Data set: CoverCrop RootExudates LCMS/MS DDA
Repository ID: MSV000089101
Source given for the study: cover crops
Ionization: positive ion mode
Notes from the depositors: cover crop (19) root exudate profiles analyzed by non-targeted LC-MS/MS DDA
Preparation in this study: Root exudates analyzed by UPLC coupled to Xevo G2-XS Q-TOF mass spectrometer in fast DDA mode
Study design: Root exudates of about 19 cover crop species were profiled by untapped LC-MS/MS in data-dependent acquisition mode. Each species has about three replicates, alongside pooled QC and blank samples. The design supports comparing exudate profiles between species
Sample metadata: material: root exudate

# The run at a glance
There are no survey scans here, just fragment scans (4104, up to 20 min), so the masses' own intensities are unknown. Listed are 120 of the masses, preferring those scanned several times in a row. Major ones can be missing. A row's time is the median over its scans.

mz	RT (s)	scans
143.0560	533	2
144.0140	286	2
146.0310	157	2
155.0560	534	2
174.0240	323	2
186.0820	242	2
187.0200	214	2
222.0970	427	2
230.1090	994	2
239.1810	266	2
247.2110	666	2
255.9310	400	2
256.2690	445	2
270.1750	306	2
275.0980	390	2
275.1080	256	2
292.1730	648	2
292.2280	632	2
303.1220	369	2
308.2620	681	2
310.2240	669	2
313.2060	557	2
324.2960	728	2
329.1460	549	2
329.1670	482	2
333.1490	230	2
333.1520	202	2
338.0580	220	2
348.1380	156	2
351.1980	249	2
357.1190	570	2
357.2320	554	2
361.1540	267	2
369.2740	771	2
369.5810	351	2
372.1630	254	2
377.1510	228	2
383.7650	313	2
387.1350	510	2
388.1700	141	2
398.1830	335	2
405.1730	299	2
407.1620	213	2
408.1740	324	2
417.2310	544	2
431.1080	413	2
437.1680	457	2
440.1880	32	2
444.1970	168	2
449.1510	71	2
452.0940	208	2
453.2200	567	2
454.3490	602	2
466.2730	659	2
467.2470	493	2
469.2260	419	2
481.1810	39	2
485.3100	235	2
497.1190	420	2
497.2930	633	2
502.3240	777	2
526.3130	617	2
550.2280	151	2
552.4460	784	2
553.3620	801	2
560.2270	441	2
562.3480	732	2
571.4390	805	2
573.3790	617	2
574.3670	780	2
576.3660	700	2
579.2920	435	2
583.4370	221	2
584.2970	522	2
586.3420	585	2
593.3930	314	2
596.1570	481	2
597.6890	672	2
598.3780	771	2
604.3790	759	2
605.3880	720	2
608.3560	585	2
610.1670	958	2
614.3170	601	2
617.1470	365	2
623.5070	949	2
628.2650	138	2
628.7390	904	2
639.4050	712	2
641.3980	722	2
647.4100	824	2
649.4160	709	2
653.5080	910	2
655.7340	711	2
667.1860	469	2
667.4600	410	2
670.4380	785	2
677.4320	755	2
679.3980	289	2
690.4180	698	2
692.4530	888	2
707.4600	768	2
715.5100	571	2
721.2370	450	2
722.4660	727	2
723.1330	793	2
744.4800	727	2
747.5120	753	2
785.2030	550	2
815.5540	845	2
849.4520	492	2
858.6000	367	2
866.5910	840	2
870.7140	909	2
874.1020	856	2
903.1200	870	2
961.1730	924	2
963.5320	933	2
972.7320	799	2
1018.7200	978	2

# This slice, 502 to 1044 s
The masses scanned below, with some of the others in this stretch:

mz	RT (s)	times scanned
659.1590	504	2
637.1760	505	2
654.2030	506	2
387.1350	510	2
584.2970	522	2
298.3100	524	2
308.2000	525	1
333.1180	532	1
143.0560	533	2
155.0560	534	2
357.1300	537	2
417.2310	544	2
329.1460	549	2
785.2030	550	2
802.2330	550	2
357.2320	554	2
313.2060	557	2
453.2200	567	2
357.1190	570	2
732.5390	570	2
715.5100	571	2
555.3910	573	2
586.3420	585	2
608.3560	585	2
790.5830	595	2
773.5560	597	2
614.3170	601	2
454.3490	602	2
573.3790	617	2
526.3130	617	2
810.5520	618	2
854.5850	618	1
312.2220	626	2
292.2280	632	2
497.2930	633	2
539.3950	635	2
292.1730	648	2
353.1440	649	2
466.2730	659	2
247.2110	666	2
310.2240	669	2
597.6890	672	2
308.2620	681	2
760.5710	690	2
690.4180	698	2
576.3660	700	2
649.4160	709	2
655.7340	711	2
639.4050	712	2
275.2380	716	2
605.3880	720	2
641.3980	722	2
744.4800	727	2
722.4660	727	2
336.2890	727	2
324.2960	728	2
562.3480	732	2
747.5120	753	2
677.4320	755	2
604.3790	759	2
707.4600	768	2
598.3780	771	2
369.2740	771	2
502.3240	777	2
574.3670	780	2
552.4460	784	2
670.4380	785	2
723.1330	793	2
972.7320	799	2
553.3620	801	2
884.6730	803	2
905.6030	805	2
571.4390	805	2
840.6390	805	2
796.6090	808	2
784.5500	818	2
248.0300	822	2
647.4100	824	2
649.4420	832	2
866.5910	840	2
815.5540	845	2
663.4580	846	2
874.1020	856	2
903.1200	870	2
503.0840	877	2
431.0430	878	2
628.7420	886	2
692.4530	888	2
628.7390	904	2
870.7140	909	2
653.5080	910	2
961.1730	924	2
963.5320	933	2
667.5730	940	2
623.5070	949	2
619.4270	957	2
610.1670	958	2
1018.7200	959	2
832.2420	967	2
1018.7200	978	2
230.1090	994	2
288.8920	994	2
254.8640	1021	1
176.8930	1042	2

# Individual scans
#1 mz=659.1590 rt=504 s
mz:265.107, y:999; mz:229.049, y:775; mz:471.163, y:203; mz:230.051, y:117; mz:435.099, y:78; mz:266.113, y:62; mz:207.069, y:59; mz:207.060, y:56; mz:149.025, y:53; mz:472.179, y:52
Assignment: Tentative composition C29H32NaO16+. A better scan would help confirm this.
Peaks: 149.025 = C8H5O3+

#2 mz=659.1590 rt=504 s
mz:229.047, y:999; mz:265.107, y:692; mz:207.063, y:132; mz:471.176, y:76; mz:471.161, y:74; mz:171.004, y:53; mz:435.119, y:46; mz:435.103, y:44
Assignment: Tentative composition C29H32NaO16+. A better scan would help confirm this.
Peaks: 207.063 = C9H12NaO4+ | 265.107 = C14H17O5+ | 435.103 = C22H20NaO8+

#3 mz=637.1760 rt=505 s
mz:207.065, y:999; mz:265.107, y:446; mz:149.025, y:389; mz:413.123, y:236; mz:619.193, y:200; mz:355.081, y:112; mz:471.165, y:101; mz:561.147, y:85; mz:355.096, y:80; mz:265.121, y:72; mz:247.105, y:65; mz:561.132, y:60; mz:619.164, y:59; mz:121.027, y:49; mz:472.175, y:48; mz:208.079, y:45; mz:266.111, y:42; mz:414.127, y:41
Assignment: Tentative composition C29H33O16+.
Peaks: 121.027 = C7H5O2+ | 207.065 = C11H11O4+ | 265.107 = C14H17O5+ | 265.121 = C18H17O2+ | 355.081 = C19H15O7+ | 413.123 = C22H21O8+ | 471.165 = C25H27O9+ | 561.147 = C23H29O16+ | 619.164 = C29H31O15+

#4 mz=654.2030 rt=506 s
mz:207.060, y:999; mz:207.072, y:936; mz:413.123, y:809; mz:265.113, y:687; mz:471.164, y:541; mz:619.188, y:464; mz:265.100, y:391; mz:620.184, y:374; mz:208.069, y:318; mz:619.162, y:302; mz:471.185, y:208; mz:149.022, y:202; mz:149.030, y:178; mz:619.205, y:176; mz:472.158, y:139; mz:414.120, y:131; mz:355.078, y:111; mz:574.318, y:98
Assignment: Tentative composition C29H36NO16+. Another ion of the same compound would help confirm this.
Peaks: 149.022 = C8H5O3+ | 265.100 = C21H13+ | 413.123 = C22H21O8+ | 414.120 = C21H20NO8+ | 471.164 = C25H27O9+ | 471.185 = C22H31O11+ | 472.158 = C24H26NO9+ | 619.162 = C29H31O15+

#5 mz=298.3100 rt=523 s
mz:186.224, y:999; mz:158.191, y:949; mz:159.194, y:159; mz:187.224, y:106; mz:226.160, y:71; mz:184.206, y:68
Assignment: Composition C19H40NO+; not identified further.

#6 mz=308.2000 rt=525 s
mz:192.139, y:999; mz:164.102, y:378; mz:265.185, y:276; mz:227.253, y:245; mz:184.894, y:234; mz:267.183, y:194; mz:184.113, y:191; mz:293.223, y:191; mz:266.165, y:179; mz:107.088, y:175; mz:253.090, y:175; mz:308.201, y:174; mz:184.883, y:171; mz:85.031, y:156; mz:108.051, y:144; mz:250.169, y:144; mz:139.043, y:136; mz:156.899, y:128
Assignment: Tentative composition C16H26N3O3+. A better scan would help confirm this.
Peaks: 164.102 = C5H14N3O3+ | 184.113 = C13H14N+ | 192.139 = C12H18NO+

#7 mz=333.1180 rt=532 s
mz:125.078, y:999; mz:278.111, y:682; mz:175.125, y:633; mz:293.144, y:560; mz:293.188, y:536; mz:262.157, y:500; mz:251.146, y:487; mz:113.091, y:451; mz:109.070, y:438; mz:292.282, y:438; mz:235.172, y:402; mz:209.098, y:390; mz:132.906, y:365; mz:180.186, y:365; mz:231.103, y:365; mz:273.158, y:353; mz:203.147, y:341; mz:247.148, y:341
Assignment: Tentative composition C18H18N2NaO3+. Another ion of the same compound would help confirm this. Much of the strong signal is not assigned to this ion.

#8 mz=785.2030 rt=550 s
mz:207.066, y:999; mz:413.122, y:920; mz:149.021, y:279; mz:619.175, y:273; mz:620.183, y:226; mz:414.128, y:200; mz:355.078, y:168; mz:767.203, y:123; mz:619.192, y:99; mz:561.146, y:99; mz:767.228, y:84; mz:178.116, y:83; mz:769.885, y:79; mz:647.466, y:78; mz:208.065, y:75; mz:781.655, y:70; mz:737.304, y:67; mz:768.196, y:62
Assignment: Tentative composition C41H37O16+. Another ion of the same compound would help confirm this.
Peaks: 207.066 = C11H11O4+ | 413.122 = C22H21O8+ | 619.175 = C40H27O7+ | 619.192 = C37H31O9+ | 767.203 = C41H35O15+

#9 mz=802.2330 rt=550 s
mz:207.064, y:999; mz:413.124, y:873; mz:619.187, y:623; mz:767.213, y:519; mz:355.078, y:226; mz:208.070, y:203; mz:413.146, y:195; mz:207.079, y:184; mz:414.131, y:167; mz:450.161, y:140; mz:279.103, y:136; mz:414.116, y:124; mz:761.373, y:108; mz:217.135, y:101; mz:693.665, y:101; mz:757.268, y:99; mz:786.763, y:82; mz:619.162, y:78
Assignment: Tentative composition C41H40NO16+. Class: Carboxylic acids and derivatives.
Peaks: 207.064 = C11H11O4+ | 207.079 = C15H11O+ | 279.103 = C18H15O3+ | 413.124 = C22H21O8+ | 413.146 = C19H25O10+ | 450.161 = C18H28NO12+

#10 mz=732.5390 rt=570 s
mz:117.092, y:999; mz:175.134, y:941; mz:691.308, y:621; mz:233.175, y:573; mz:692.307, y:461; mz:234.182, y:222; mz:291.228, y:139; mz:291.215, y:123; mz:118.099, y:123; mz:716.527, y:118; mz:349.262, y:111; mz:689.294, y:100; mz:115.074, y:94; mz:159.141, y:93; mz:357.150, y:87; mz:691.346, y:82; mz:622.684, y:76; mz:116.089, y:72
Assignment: Tentatively PPG (12), CC(O)COC(C)COC(C)COC(C)COC(C)COC(C)COC(C)COC(C)COC(C)COC(C)COC(C)COC(C)CO or a related isomer (C36H74O13, [M+NH4]+). A better scan would help confirm this.
Peaks: 115.074 = C6H11O2+ | 117.092 = C6H13O2+ | 175.134 = C9H19O3+ | 233.175 = C12H25O4+ | 291.215 = C15H31O5+
Chance of each structure for C36H74O13 [M+NH4]+: PPG (12), CC(O)COC(C)COC(C)COC(C)COC(C)COC(C)COC(C)COC(C)COC(C)COC(C)COC(C)COC(C)CO, p=0.31 | other, p=0.69

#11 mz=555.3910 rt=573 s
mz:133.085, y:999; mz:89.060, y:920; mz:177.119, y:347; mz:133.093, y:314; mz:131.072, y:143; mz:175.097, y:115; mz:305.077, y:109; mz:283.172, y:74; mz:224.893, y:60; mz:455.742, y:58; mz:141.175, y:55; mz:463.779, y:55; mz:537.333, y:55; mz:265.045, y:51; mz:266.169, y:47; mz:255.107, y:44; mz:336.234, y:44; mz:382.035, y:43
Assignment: Tentative composition C31H55O8+. Another ion of the same compound would help confirm this.
Peaks: 131.072 = C6H11O3+ | 175.097 = C8H15O4+ | 255.107 = C9H19O8+ | 283.172 = C12H27O7+

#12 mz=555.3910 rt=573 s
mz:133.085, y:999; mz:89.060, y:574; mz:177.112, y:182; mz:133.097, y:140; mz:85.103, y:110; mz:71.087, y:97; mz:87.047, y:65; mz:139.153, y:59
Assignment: Tentative composition C31H55O8+. Another ion of the same compound would help confirm this.
Peaks: 71.087 = C5H11+

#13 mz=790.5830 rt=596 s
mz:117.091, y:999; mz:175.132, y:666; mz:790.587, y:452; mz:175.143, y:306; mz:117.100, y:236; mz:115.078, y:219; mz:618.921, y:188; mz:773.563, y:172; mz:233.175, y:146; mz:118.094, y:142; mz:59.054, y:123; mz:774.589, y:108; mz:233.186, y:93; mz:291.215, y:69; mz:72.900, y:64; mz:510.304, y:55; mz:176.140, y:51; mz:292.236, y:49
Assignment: Likely CC(O)COC(C)COC(C)COC(C)COC(C)COC(C)COC(C)COC(C)COC(C)COC(C)COC(C)COC(C)COC(C)CO (C39H80O14, [M+NH4]+).
Peaks: 117.091 = C6H13O2+ | 175.132 = C9H19O3+ | 233.175 = C12H25O4+ | 291.215 = C15H31O5+ | 773.563 = C39H81O14+ | 790.587 = C39H84NO14+ (precursor)
Chance of each structure for C39H80O14 [M+NH4]+: CC(O)COC(C)COC(C)COC(C)COC(C)COC(C)COC(C)COC(C)COC(C)COC(C)COC(C)COC(C)COC(C)CO, p=0.72 | other, p=0.28

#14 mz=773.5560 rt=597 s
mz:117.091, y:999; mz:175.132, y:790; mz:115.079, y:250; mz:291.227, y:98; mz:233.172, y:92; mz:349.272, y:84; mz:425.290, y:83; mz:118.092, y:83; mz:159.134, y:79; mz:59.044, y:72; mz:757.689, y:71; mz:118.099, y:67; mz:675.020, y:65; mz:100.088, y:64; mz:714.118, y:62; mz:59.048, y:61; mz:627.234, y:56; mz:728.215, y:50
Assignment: Comes out with scan 13, and together they fit one molecule, C39H80O14, as [M+NH4]+ there and [M+H]+ here. The ion is then C39H81O14+.
Peaks: 59.048 = C3H7O+ | 117.091 = C6H13O2+ | 175.132 = C9H19O3+ | 349.272 = C22H37O3+ | 425.290 = C24H41O6+
Chance of each structure for C39H80O14 [M+H]+: CC(O)COC(C)COC(C)COC(C)COC(C)COC(C)COC(C)COC(C)COC(C)COC(C)COC(C)COC(C)COC(C)CO, p=0.38 | other, p=0.62

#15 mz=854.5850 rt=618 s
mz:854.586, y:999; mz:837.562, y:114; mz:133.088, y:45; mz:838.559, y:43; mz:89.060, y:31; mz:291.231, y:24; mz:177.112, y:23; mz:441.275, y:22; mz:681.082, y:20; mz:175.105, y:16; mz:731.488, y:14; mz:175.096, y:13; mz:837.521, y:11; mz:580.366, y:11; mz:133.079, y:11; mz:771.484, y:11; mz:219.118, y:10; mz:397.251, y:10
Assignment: Tentative composition C43H84NO15+. This spectrum alone may not be enough to confirm it.
Peaks: 89.060 = C4H9O2+ | 175.096 = C8H15O4+ | 177.112 = C8H17O4+ | 219.118 = C17H15+ | 291.231 = C19H31O2+ | 397.251 = C29H33O+ | 441.275 = C31H37O2+ | 580.366 = C28H54NO11+ | 837.562 = C43H81O15+ | 838.559 = C42H80NO15+ | 854.586 = C43H84NO15+ (precursor)

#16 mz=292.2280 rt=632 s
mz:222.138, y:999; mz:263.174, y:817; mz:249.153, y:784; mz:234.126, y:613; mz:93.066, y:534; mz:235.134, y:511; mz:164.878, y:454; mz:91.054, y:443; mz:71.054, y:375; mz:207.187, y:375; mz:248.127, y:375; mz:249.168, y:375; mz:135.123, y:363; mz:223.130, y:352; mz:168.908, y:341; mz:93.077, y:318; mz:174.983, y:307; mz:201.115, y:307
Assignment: Tentative composition C18H30NO2+. A better scan would help confirm this.

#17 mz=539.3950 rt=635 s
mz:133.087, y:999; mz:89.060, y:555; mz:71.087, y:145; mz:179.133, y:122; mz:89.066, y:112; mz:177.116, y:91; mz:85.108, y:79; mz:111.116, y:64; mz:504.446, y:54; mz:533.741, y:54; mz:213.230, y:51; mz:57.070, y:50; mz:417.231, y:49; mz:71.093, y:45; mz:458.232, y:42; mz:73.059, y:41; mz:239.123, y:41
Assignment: Tentative composition C31H55O7+. Another ion of the same compound would help confirm this.
Peaks: 57.070 = C4H9+ | 71.087 = C5H11+ | 111.116 = C8H15+

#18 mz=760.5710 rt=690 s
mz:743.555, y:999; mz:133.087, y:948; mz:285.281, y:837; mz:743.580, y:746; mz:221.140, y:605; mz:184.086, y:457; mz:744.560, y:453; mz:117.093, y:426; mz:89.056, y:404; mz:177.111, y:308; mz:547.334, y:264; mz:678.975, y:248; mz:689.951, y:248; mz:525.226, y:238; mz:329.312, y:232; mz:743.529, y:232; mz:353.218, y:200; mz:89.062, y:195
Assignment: Tentative composition C38H82NO13+.

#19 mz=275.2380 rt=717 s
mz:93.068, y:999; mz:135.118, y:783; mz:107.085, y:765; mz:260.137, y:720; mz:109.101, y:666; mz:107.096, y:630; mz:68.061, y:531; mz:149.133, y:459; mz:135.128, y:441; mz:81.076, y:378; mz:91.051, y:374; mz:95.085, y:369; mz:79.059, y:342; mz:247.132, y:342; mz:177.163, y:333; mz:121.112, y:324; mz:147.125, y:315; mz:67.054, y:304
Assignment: Tentative composition C19H31O+. Much of the strong signal is not assigned to this ion.

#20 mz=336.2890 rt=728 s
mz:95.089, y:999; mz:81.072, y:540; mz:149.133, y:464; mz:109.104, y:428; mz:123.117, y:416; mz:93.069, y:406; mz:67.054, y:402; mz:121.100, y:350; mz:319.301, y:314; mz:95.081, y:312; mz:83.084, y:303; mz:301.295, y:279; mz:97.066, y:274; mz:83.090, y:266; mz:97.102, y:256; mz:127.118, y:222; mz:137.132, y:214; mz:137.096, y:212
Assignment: Composition C21H38NO2+; not identified further.

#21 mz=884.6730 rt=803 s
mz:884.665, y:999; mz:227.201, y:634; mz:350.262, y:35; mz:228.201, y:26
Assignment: [M+NH4]+ of C46H90O14; probably CCCCCCCCCCCC(=O)OCCOCCOCCOCCOCCOCCOCCOCCOCCOCCOCCOC(=O)CCCCCCCCCCC or a near isomer. A better scan would help confirm this.
Peaks: 227.201 = C14H27O2+ | 884.665 = C46H94NO14+ (precursor)

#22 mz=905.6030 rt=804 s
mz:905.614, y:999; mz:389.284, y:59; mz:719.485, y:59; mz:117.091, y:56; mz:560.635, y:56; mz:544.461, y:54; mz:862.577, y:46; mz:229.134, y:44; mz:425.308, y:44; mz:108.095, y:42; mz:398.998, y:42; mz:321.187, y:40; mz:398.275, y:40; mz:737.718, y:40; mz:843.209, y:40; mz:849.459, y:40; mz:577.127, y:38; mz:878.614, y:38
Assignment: Appears at about the same time as scan 21, and together they fit one molecule, C46H90O14, as [M+NH4]+ there and [M+K]+ here. The ion is then C46H90KO14+.

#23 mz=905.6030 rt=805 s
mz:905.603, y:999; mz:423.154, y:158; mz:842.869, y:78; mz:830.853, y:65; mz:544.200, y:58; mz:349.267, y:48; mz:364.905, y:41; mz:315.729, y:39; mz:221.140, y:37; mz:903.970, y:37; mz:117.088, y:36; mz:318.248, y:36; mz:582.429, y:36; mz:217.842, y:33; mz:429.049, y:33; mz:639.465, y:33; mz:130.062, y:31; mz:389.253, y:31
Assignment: Comes out with scan 21, and together they fit one molecule, C46H90O14, as [M+NH4]+ there and [M+K]+ here. That would make the ion C46H90KO14+.

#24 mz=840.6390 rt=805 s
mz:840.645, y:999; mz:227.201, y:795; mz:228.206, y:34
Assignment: [M+NH4]+ of C44H86O13; probably CCCCCCCCCCCC(=O)OCCOCCOCCOCCOCCOCCOCCOCCOCCOCCOC(=O)CCCCCCCCCCC or a near isomer.
Peaks: 227.201 = C14H27O2+ | 840.645 = C44H90NO13+ (precursor)

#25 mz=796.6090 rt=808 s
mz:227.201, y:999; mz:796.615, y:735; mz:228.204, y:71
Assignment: Tentatively CCCCCCCCCCCC(=O)OCCOCCOCCOCCOCCOCCOCCOCCOCCOC(=O)CCCCCCCCCCC or a related isomer (C42H82O12, [M+NH4]+).
Peaks: 227.201 = C14H27O2+ | 796.615 = C42H86NO12+ (precursor)

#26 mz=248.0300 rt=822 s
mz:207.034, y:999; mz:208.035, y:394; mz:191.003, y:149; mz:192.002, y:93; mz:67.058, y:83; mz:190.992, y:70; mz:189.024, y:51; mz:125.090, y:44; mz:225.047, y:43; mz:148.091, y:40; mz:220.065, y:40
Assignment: Likely siloxane background ion.

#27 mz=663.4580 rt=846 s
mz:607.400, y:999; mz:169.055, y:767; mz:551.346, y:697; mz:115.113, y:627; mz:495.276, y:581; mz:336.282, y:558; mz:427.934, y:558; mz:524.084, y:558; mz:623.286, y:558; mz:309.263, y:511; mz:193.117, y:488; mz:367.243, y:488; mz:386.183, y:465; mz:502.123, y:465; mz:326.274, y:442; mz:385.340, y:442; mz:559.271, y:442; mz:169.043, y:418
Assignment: Tentative composition C42H64O4P+. A better scan would help confirm this.

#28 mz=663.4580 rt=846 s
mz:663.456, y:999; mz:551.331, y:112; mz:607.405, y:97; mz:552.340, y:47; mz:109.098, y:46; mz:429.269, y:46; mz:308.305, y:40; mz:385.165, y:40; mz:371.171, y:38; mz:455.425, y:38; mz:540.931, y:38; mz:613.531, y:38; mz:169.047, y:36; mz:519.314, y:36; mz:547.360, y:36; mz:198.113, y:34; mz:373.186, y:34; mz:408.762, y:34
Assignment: Tentative composition C42H64O4P+. A better scan would help confirm this.

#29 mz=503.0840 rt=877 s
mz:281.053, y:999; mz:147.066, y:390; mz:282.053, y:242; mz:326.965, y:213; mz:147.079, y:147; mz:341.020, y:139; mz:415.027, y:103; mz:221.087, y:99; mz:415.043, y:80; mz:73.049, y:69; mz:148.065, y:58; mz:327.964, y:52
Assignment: Likely siloxane background ion.

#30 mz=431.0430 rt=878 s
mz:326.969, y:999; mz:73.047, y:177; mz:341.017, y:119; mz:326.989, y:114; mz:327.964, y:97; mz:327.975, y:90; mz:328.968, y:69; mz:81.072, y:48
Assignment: Likely inorganic or metal-containing ion.

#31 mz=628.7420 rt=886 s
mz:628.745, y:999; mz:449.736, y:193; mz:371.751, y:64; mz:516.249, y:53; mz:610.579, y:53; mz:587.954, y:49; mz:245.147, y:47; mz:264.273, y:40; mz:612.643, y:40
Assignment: Likely inorganic or metal-containing ion.

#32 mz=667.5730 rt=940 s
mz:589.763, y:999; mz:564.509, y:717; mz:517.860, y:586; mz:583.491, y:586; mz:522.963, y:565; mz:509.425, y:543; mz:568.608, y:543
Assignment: Likely inorganic or metal-containing ion.

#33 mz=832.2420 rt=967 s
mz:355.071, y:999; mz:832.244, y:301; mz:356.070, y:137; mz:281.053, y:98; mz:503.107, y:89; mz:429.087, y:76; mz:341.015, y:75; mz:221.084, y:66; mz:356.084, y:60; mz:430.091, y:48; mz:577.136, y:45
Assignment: Likely siloxane background ion. A better scan would help confirm this.

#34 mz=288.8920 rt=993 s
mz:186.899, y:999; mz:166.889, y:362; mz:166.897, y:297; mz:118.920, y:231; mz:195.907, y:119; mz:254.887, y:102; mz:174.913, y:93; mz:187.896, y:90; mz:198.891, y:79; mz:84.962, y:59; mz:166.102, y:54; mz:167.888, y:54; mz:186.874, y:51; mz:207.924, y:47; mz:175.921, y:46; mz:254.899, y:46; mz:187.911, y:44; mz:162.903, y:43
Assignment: Likely inorganic or metal-containing ion.

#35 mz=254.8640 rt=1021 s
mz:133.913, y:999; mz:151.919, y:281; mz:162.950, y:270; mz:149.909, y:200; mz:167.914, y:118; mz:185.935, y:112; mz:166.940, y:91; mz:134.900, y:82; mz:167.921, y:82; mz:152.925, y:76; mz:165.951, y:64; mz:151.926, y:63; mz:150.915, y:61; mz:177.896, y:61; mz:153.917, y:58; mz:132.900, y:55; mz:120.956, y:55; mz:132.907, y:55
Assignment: Likely inorganic or metal-containing ion.

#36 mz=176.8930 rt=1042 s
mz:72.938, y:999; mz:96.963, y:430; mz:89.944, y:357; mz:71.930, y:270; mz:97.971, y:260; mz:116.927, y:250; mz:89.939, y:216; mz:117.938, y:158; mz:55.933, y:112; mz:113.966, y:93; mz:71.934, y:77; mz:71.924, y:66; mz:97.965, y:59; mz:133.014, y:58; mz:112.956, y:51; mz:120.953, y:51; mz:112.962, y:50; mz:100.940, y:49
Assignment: Likely inorganic or metal-containing ion.

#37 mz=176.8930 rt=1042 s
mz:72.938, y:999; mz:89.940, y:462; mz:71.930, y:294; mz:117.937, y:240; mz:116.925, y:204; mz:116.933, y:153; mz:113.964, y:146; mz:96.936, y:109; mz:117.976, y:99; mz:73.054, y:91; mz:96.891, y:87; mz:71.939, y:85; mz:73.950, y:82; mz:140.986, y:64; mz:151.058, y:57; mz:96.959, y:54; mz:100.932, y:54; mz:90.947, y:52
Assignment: Likely inorganic or metal-containing ion.

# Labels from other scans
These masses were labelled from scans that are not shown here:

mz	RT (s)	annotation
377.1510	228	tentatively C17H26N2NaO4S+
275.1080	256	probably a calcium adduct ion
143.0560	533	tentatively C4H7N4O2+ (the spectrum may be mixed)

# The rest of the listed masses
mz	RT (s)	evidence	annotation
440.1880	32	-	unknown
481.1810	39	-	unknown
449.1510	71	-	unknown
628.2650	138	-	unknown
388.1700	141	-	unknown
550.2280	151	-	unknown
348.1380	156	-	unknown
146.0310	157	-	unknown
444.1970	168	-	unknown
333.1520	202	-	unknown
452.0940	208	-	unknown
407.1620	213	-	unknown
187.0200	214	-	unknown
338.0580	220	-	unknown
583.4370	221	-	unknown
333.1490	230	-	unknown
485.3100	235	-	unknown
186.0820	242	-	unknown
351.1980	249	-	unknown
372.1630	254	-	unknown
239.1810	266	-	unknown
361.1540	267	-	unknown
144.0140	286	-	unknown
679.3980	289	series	probably a PEG-type polymer or detergent, in a series with steps of C2H4O
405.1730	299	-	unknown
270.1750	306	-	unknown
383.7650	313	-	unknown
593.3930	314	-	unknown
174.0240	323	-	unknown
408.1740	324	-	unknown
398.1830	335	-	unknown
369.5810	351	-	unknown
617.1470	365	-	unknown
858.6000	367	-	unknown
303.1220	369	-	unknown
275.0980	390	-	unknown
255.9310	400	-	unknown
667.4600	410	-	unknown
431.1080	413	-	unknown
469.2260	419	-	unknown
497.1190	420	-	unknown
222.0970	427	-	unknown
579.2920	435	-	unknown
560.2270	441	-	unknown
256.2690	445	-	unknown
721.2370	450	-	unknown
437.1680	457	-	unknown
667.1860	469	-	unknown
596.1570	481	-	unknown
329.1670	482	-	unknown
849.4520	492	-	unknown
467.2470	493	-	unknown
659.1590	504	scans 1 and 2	tentatively C29H32NaO16+
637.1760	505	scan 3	tentatively C29H33O16+
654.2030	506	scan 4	tentatively C29H36NO16+
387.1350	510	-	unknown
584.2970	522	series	probably a PEG-type polymer or detergent, in a series with steps of C2H4O
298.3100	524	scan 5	probably C19H40NO+
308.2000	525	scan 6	tentatively C16H26N3O3+
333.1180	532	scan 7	tentatively C18H18N2NaO3+ (the spectrum may be mixed)
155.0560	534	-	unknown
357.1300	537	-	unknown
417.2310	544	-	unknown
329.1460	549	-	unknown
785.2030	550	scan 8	tentatively C41H37O16+
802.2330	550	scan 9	tentatively C41H40NO16+
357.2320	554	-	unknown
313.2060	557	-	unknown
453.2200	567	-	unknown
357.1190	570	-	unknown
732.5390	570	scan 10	tentatively PPG (12) or an isomer, C36H74O13 [M+NH4]+, usually a lab contaminant
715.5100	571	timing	probably [M+H]+ of the molecule that gives 732.5390 (tentatively PPG (12) or an isomer), usually a lab contaminant
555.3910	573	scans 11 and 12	tentatively C31H55O8+
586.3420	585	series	probably a PEG-type polymer or detergent, in a series with steps of C2H4O
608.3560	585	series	probably a PEG-type polymer or detergent, in a series with steps of C2H4O
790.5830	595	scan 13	likely CC(O)COC(C)COC(C)COC(C)COC(C)COC(C)COC(C)COC(C)COC(C)COC(C)COC(C)COC(C)COC(C)CO, C39H80O14 [M+NH4]+, usually a lab contaminant
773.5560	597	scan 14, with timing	probably [M+H]+ of the molecule that gives 790.5830 (C39H80O14), usually a lab contaminant
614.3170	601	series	probably a PEG-type polymer or detergent, in a series with steps of C2H4O
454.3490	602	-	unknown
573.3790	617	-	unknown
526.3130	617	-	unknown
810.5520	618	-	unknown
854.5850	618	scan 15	tentatively C43H84NO15+
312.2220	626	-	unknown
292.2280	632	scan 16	tentatively C18H30NO2+
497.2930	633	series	probably a PEG-type polymer or detergent, in a series with steps of C2H4O
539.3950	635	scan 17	tentatively C31H55O7+
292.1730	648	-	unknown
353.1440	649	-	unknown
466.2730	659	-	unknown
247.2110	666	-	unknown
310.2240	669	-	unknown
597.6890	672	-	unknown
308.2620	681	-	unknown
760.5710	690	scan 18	tentatively C38H82NO13+
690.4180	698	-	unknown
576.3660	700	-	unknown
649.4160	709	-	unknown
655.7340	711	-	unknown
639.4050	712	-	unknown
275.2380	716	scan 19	tentatively C19H31O+ (the spectrum may be mixed)
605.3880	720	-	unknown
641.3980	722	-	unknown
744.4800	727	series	probably a PEG-type polymer or detergent, in a series with steps of C2H4O
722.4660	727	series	probably a PEG-type polymer or detergent, in a series with steps of C2H4O
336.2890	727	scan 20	probably C21H38NO2+
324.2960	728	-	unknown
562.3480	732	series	probably a PEG-type polymer or detergent, in a series with steps of C2H4O
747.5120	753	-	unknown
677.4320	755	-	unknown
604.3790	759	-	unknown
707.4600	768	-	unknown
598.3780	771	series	probably a PEG-type polymer or detergent, in a series with steps of C2H4O
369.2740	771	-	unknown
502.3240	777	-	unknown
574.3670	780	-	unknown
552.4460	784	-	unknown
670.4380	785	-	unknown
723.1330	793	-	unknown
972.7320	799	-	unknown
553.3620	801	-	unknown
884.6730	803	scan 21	likely CCCCCCCCCCCC(=O)OCCOCCOCCOCCOCCOCCOCCOCCOCCOCCOCCOC(=O)CCCCCCCCCCC or an isomer, C46H90O14 [M+NH4]+, usually a lab contaminant
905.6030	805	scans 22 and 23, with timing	probably [M+K]+ of the molecule that gives 884.6730 (C46H90O14), usually a lab contaminant
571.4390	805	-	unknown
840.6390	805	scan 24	likely CCCCCCCCCCCC(=O)OCCOCCOCCOCCOCCOCCOCCOCCOCCOCCOC(=O)CCCCCCCCCCC or an isomer, C44H86O13 [M+NH4]+, usually a lab contaminant
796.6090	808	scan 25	tentatively CCCCCCCCCCCC(=O)OCCOCCOCCOCCOCCOCCOCCOCCOCCOC(=O)CCCCCCCCCCC or an isomer, C42H82O12 [M+NH4]+, usually a lab contaminant
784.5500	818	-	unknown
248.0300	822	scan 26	probably a siloxane background ion
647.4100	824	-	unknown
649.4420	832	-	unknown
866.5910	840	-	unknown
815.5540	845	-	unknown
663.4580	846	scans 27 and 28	tentatively C42H64O4P+
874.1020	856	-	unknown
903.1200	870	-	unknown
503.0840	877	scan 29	probably a siloxane background ion
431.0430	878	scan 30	probably an inorganic or metal-containing ion
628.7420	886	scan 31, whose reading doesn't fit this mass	unknown
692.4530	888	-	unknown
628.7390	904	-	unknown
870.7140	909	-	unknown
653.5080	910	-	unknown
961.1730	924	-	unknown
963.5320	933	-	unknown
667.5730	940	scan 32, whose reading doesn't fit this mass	unknown
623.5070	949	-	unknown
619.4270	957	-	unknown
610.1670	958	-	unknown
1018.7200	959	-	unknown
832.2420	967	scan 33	probably a siloxane background ion
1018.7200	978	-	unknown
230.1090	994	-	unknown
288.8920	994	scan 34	probably an inorganic or metal-containing ion
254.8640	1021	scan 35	probably an inorganic or metal-containing ion
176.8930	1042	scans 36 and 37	probably an inorganic or metal-containing ion

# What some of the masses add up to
- At 570 s, 2 masses probably come from one molecule, tentatively PPG (12) or an isomer (C36H74O13), usually a lab contaminant: 732.5390 [M+NH4]+ and 715.5100 [M+H]+.
- At 595 s, 2 masses probably come from one molecule, likely CC(O)COC(C)COC(C)COC(C)COC(C)COC(C)COC(C)COC(C)COC(C)COC(C)COC(C)COC(C)COC(C)CO (C39H80O14), usually a lab contaminant: 790.5830 [M+NH4]+ and 773.5560 [M+H]+.
- At 803 s, 2 masses probably come from one molecule, likely CCCCCCCCCCCC(=O)OCCOCCOCCOCCOCCOCCOCCOCCOCCOCCOCCOC(=O)CCCCCCCCCCC or an isomer (C46H90O14), usually a lab contaminant: 884.6730 [M+NH4]+ and 905.6030 [M+K]+.